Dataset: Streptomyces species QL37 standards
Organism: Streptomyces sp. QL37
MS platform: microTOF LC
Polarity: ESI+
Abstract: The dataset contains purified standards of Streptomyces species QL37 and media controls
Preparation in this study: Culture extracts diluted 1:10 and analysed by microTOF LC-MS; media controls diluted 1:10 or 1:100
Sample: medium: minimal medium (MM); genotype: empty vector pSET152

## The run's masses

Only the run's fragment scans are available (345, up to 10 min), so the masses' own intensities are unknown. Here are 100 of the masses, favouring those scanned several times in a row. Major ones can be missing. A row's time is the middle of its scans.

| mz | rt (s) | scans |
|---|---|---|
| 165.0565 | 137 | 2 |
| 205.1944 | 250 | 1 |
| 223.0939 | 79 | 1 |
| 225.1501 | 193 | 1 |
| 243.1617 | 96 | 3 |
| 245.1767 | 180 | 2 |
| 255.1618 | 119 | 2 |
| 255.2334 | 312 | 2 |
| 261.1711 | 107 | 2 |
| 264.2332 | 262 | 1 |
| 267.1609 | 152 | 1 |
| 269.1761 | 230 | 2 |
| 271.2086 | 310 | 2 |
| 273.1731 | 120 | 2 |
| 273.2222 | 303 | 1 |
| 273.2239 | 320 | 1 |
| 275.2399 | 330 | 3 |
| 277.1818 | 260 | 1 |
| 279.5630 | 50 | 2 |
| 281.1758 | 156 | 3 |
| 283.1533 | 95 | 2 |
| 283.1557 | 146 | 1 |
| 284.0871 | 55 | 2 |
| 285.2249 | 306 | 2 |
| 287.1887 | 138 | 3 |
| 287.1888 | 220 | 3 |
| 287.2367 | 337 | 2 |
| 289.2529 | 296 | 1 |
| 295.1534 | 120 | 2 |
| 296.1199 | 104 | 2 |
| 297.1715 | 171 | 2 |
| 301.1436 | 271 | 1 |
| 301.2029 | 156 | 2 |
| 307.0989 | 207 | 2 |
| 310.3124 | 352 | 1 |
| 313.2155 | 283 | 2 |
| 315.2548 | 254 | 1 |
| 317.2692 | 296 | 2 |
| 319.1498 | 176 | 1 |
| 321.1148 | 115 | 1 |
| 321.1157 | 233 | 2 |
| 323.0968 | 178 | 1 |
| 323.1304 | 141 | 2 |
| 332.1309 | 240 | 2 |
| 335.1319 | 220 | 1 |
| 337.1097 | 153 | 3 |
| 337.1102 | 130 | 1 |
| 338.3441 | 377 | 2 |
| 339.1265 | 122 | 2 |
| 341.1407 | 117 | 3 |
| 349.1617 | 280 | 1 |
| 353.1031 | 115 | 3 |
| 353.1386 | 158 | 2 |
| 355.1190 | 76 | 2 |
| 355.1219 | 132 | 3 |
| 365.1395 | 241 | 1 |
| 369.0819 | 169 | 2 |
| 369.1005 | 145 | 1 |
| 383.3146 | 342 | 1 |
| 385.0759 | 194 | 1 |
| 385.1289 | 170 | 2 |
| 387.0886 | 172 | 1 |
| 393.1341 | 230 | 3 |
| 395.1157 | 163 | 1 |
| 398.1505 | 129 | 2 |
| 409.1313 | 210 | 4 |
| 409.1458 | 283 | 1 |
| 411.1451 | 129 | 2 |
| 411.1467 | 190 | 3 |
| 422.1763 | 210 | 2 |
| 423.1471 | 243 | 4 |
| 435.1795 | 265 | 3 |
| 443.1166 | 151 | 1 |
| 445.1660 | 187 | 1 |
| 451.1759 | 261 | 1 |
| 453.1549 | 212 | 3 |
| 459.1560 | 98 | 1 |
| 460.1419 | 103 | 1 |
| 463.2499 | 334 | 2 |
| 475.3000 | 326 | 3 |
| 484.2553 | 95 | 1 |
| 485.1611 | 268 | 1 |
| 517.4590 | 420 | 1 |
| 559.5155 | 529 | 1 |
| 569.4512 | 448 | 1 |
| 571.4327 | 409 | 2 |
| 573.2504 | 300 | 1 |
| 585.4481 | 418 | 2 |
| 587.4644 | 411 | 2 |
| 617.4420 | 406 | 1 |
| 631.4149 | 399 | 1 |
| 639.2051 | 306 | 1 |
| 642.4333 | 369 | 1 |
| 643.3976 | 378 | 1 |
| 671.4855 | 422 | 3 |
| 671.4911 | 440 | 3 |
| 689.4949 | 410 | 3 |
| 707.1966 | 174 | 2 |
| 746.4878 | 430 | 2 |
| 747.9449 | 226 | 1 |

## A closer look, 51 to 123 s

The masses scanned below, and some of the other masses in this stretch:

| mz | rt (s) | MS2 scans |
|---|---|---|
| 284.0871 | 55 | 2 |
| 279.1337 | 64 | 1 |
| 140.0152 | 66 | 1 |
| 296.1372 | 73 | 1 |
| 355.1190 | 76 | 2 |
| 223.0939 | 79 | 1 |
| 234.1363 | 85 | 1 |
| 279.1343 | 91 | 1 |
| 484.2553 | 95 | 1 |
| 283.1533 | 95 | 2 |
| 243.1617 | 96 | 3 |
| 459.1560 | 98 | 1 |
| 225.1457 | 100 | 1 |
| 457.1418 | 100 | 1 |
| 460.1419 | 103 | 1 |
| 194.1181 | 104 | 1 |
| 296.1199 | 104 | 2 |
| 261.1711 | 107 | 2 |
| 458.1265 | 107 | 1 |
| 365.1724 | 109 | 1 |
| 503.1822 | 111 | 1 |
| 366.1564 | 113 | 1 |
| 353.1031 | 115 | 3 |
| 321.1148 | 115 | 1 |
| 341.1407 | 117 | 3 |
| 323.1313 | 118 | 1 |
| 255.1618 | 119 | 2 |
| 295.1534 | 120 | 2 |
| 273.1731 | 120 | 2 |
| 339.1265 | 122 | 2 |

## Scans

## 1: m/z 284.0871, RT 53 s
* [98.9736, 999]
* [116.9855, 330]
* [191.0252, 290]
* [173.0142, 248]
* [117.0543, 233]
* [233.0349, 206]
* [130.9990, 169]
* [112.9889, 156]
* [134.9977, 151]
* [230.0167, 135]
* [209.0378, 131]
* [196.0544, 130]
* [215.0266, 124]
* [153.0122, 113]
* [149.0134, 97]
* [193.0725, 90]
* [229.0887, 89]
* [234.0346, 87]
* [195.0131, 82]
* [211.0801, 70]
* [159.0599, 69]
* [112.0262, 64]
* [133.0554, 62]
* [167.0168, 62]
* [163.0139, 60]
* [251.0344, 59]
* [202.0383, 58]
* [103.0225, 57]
Likely calcium adduct ion: CaC17H17Na+.

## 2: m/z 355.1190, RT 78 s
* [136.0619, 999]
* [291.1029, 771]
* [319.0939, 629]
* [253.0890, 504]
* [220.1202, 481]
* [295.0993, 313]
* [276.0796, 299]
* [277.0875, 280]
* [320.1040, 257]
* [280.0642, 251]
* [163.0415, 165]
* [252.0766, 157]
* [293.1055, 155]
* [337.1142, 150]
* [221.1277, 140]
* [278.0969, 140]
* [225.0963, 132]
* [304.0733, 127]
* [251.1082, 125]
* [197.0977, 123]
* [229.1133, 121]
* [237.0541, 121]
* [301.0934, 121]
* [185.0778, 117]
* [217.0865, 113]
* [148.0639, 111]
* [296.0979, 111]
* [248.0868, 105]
Composition C20H19O6+; not identified further. A better scan would help confirm this. Much of the strong signal is not assigned to this ion.

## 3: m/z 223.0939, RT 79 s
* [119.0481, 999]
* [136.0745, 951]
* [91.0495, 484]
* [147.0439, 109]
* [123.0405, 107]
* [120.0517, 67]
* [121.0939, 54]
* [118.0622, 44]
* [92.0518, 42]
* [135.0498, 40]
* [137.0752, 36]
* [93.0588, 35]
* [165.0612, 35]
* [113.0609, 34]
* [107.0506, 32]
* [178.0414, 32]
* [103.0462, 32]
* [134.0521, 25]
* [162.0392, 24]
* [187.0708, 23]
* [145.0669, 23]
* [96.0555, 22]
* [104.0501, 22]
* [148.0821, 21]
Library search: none. No formula scored well. Neutral losses: C5H8O4 to 91.0495.

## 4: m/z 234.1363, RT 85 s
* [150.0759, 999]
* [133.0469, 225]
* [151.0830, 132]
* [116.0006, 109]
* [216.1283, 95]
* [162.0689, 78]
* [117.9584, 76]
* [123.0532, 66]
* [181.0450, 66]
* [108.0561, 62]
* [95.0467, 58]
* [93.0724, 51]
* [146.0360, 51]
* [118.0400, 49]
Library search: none. Tentative formulas, best first: C10H20NO5+ 0.58. If right, neutral C10H19NO5, [M+H]+.

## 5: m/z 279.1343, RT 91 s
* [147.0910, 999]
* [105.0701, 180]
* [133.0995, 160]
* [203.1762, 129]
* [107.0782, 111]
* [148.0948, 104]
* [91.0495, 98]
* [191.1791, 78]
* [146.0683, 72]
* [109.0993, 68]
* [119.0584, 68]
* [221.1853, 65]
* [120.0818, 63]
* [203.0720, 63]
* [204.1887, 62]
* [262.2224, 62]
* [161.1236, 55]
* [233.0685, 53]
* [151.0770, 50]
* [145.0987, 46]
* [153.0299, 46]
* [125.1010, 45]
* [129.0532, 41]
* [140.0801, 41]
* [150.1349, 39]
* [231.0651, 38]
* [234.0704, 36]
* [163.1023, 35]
Ion formula probably C14H19N2O4+. Class: Nucleoside and nucleotide analogues.
Structure candidates for C14H18N2O4 [M+H]+, most likely first:
  alpha-ribazole, Cc1cc2ncn(C3OC(CO)C(O)C3O)c2cc1C: 0.47
  none of these: 0.53
Assigned peaks:
  91.0495 C2H7N2O2+
  105.0701 C8H9+
  109.0993 C8H13+
  120.0818 C8H10N+
  129.0532 C6H9O3+
  133.0995 C10H13+
  145.0987 C6H13N2O2+
  147.0910 C9H11N2+
  151.0770 C9H11O2+
  153.0299 C6H5N2O3+
  203.0720 C12H11O3+ (C2H8N2O lost)

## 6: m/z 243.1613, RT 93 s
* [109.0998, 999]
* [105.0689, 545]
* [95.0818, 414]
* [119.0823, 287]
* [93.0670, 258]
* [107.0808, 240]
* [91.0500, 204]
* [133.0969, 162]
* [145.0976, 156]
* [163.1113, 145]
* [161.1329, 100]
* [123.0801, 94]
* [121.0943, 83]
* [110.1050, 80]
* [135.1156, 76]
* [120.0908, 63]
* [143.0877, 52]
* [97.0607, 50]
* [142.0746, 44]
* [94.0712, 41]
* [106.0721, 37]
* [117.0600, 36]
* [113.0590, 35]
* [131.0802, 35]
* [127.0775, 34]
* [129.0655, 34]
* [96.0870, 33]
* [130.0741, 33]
Ion formula probably C13H23O4+.
Assigned peaks:
  105.0689 C8H9+
  109.0998 C8H13+
  123.0801 C8H11O+
  135.1156 C10H15+
  161.1329 C12H17+
  163.1113 C11H15O+

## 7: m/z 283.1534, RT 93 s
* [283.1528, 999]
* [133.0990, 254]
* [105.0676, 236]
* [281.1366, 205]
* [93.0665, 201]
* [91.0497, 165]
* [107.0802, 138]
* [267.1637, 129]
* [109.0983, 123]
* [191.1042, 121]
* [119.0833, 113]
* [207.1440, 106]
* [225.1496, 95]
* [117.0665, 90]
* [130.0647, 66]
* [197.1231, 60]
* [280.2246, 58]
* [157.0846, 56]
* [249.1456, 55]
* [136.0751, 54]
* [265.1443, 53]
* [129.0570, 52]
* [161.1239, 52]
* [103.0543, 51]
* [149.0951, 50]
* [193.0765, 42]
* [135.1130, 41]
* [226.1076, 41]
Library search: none. No formula scored well.

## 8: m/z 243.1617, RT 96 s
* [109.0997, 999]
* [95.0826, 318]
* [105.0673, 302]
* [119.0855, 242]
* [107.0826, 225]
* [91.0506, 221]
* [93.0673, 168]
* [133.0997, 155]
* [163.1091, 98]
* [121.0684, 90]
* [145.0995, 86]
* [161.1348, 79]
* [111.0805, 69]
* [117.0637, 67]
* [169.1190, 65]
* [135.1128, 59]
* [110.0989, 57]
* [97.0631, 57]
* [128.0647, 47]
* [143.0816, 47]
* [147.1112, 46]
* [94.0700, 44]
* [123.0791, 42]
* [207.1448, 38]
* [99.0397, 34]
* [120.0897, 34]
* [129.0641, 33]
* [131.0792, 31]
Ion formula probably C13H23O4+.
Assigned peaks:
  97.0631 C6H9O+
  109.0997 C8H13+
  111.0805 C7H11O+
  119.0855 C9H11+
  123.0791 C8H11O+
  133.0997 C10H13+
  145.0995 C11H13+

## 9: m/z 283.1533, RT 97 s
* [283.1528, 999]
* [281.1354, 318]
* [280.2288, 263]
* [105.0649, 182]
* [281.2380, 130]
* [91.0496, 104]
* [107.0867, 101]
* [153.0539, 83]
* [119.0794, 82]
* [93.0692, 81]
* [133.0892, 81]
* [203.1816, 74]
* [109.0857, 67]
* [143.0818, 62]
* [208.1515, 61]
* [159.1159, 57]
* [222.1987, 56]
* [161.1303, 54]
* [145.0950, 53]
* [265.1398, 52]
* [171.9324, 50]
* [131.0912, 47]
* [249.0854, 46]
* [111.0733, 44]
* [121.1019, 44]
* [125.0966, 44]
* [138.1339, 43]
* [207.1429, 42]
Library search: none. No formula scored well. Neutral losses: H2O to 265.1398. Fragments with one fitting formula: 121.1019 C9H13+, 107.0867 C8H11+.

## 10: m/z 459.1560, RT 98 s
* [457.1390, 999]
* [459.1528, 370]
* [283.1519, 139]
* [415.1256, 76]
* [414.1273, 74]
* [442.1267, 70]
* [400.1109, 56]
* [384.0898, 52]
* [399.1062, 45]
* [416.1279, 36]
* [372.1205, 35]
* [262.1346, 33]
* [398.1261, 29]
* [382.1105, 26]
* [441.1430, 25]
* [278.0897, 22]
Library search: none. Tentative formulas, best first: C21H23N4O8+ 0.19; C23H27N2O6S+ 0.10.

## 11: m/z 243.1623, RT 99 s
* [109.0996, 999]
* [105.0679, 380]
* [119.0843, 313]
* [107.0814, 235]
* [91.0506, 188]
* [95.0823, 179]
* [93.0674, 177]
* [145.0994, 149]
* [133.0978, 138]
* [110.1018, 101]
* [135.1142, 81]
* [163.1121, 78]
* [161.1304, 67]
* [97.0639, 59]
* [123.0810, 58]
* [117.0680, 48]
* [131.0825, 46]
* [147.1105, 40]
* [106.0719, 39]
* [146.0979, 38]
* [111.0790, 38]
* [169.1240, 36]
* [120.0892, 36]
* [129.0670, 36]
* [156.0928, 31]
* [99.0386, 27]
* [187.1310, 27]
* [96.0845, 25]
Ion formula probably C13H23O4+.
Assigned peaks:
  97.0639 C6H9O+
  105.0679 C8H9+
  109.0996 C8H13+
  117.0680 C9H9+
  119.0843 C9H11+
  123.0810 C8H11O+
  145.0994 C11H13+
  163.1121 C11H15O+

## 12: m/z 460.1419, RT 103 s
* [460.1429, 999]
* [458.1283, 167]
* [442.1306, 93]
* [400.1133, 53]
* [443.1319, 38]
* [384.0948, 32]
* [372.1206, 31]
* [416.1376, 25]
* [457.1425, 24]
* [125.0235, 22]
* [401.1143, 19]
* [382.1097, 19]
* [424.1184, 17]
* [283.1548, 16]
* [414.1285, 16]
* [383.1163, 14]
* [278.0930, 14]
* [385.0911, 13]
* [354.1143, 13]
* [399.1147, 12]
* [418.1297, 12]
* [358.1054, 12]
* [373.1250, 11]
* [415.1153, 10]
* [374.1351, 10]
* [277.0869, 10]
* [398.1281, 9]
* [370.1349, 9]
Ion formula probably C26H22NO7+.
Assigned peaks:
  125.0235 C6H5O3+
  277.0869 C18H13O3+
  354.1143 C23H16NO3+
  358.1054 C22H16NO4+
  372.1206 C23H18NO4+ (C3H4O3 lost)
  382.1097 C24H16NO4+ (C2H6O3 lost)
  400.1133 C24H18NO5+ (C2H4O2 lost)
  414.1285 C25H20NO5+ (CH2O2 lost)
  415.1153 C25H19O6+ (CH3NO lost)
  418.1297 C24H20NO6+ (C2H2O lost)
  424.1184 C26H18NO5+ (2 H2O lost)
  442.1306 C26H20NO6+ (H2O lost)
  460.1429 C26H22NO7+ precursor

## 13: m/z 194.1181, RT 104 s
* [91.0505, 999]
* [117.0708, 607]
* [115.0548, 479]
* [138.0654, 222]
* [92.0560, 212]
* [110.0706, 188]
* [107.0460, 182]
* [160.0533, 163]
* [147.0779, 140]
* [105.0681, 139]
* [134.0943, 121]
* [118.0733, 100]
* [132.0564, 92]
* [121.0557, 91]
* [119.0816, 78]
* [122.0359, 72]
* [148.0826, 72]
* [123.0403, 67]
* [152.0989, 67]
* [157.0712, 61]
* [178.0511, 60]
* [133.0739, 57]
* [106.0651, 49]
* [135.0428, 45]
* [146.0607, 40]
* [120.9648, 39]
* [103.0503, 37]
Composition C11H16NO2+; not identified further. Much of the strong signal is not assigned to this ion.

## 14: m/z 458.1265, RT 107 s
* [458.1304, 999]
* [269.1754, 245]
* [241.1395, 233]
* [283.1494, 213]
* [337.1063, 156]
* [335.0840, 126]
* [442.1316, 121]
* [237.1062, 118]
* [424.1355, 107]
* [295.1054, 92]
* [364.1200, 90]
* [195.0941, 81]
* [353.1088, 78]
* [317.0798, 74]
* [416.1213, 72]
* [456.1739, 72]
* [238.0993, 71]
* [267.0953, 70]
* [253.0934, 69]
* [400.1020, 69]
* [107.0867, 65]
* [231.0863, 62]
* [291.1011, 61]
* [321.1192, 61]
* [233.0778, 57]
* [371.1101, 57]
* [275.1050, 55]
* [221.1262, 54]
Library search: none. Tentative formulas, best first: C18H24N3O9S+ 0.09. Neutral losses: H2S to 424.1355. Fragments with one fitting formula: 107.0867 C8H11+.

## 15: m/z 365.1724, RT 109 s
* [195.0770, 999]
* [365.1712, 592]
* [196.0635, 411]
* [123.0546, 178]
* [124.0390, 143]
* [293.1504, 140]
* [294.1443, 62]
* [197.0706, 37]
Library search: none. Tentative formulas, best first: C18H25N2O6+ 0.22.

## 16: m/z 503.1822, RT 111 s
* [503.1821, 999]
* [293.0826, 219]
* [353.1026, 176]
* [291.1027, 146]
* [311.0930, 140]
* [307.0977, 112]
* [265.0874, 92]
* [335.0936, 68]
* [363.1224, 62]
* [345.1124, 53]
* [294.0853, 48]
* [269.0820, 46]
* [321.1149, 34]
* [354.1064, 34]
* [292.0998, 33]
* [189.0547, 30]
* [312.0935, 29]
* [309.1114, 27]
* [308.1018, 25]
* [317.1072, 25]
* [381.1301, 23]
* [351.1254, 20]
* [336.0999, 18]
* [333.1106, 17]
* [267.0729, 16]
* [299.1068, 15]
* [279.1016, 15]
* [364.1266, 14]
Likely iron adduct ion: FeC18H39O12+.

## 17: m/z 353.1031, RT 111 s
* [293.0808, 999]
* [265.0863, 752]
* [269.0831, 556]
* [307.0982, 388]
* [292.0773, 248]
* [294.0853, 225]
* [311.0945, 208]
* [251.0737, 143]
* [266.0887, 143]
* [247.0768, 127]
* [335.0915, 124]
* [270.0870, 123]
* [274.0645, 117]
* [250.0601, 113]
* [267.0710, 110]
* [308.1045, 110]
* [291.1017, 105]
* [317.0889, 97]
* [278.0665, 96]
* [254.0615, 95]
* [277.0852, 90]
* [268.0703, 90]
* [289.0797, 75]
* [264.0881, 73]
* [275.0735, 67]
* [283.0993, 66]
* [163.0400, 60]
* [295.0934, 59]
[M+H]+ of C20H16O6; a weak lead is COc1cccc2c1C(=O)c1c(O)cc3c(c1C2=O)C(=O)CC(C)(O)C3 or something close to it.
Structure candidates for C20H16O6 [M+H]+, most likely first:
  COc1cccc2c1C(=O)c1c(O)cc3c(c1C2=O)C(=O)CC(C)(O)C3: 0.10
  none of these: 0.90
Assigned peaks:
  163.0400 C9H7O3+
  247.0768 C17H11O2+
  265.0863 C17H13O3+ (C3H4O3 lost)
  269.0831 C16H13O4+ (C4H4O2 lost)
  275.0735 C18H11O3+ (C2H6O3 lost)
  277.0852 C18H13O3+ (C2H4O3 lost)
  283.0993 C17H15O4+ (C3H2O2 lost)
  291.1017 C19H15O3+ (CH2O3 lost)
  293.0808 C18H13O4+ (C2H4O2 lost)
  295.0934 C18H15O4+ (C2H2O2 lost)
  307.0982 C19H15O4+ (CH2O2 lost)
  311.0945 C18H15O5+ (C2H2O lost)
  335.0915 C20H15O5+ (H2O lost)

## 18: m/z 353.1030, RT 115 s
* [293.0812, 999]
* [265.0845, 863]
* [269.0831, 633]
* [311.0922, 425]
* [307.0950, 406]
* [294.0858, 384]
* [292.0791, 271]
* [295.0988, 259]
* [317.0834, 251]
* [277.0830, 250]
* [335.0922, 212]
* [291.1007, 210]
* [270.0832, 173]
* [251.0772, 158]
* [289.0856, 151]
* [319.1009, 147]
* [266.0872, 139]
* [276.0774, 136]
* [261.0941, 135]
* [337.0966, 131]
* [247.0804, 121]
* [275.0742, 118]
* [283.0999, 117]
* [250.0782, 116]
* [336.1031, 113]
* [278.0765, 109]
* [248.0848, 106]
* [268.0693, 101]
[M+H]+ of C20H16O6; a weak lead is COc1cccc2c1C(=O)c1c(O)cc3c(c1C2=O)C(=O)CC(C)(O)C3 or something close to it.
Structure candidates for C20H16O6 [M+H]+, most likely first:
  COc1cccc2c1C(=O)c1c(O)cc3c(c1C2=O)C(=O)CC(C)(O)C3: 0.10
  none of these: 0.90
Assigned peaks:
  265.0845 C17H13O3+ (C3H4O3 lost)
  269.0831 C16H13O4+ (C4H4O2 lost)
  277.0830 C18H13O3+ (C2H4O3 lost)
  289.0856 C19H13O3+ (CH2O2 + H2O lost)
  291.1007 C19H15O3+ (CH2O3 lost)
  293.0812 C18H13O4+ (C2H4O2 lost)
  295.0988 C18H15O4+ (C2H2O2 lost)
  307.0950 C19H15O4+ (CH2O2 lost)
  311.0922 C18H15O5+ (C2H2O lost)
  317.0834 C20H13O4+ (2 H2O lost)
  335.0922 C20H15O5+ (H2O lost)

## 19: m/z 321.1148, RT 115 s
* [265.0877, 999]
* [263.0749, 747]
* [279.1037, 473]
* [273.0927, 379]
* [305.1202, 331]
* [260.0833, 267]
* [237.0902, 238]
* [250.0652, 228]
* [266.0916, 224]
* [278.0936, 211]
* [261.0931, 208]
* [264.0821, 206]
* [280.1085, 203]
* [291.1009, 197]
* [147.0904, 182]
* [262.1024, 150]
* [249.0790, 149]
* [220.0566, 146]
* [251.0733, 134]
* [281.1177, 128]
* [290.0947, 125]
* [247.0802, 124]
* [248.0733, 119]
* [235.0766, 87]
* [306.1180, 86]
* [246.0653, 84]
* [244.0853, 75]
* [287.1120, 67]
Ion formula probably C20H17O4+. May be an in-source fragment.
Assigned peaks:
  235.0766 C16H11O2+ (C4H6O2 lost)
  237.0902 C16H13O2+ (C4H4O2 lost)
  261.0931 C18H13O2+ (C2H4O2 lost)
  265.0877 C17H13O3+ (C3H4O lost)
  273.0927 C19H13O2+ (CH4O2 lost)
  279.1037 C18H15O3+ (C2H2O lost)
  291.1009 C19H15O3+ (CH2O lost)

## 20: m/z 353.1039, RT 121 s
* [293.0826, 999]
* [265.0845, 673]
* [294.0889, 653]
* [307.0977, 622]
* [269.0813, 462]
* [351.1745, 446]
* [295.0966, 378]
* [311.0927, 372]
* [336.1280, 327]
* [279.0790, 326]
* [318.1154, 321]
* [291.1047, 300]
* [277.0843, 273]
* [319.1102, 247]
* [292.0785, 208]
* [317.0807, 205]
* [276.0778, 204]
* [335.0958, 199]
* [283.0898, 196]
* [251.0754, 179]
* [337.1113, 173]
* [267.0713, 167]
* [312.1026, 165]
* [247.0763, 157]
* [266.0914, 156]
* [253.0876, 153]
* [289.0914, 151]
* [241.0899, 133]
[M+H]+ of C20H16O6; a weak lead is COc1cccc2c1C(=O)c1c(O)cc3c(c1C2=O)C(=O)CC(C)(O)C3 or something close to it.
Assigned peaks:
  247.0763 C17H11O2+
  253.0876 C16H13O3+
  265.0845 C17H13O3+ (C3H4O3 lost)
  269.0813 C16H13O4+ (C4H4O2 lost)
  277.0843 C18H13O3+ (C2H4O3 lost)
  291.1047 C19H15O3+ (CH2O3 lost)
  293.0826 C18H13O4+ (C2H4O2 lost)
  295.0966 C18H15O4+ (C2H2O2 lost)
  307.0977 C19H15O4+ (CH2O2 lost)
  311.0927 C18H15O5+ (C2H2O lost)
  317.0807 C20H13O4+ (2 H2O lost)

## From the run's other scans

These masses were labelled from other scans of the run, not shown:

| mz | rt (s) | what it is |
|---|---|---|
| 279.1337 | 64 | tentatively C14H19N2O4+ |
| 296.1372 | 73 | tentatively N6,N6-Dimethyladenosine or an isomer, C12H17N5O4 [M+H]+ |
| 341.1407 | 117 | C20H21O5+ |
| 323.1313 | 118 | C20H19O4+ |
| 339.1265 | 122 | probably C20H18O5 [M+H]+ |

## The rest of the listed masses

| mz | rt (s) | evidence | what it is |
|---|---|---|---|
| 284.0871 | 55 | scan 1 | probably a calcium adduct ion |
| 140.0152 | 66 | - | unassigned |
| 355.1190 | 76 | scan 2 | probably C20H19O6+ (the spectrum may be mixed) |
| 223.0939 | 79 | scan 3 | unassigned |
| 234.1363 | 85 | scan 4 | unassigned |
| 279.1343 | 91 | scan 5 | tentatively C14H19N2O4+ |
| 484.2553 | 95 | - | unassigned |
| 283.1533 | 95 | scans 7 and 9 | unassigned |
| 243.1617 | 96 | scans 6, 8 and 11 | tentatively C13H23O4+ |
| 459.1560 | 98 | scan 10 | unassigned |
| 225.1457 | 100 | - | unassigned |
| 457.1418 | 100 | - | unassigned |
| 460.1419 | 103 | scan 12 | tentatively C26H22NO7+ |
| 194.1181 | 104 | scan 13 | probably C11H16NO2+ (the spectrum may be mixed) |
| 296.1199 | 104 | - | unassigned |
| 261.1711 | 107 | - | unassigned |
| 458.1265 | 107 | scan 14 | unassigned |
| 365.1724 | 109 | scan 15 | unassigned |
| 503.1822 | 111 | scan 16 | probably an iron adduct ion |
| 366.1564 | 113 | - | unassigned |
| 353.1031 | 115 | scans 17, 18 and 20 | tentatively COc1cccc2c1C(=O)c1c(O)cc3c(c1C2=O)C(=O)CC(C)(O)C3 or an isomer, C20H16O6 [M+H]+ |
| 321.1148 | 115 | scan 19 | tentatively C20H17O4+ |
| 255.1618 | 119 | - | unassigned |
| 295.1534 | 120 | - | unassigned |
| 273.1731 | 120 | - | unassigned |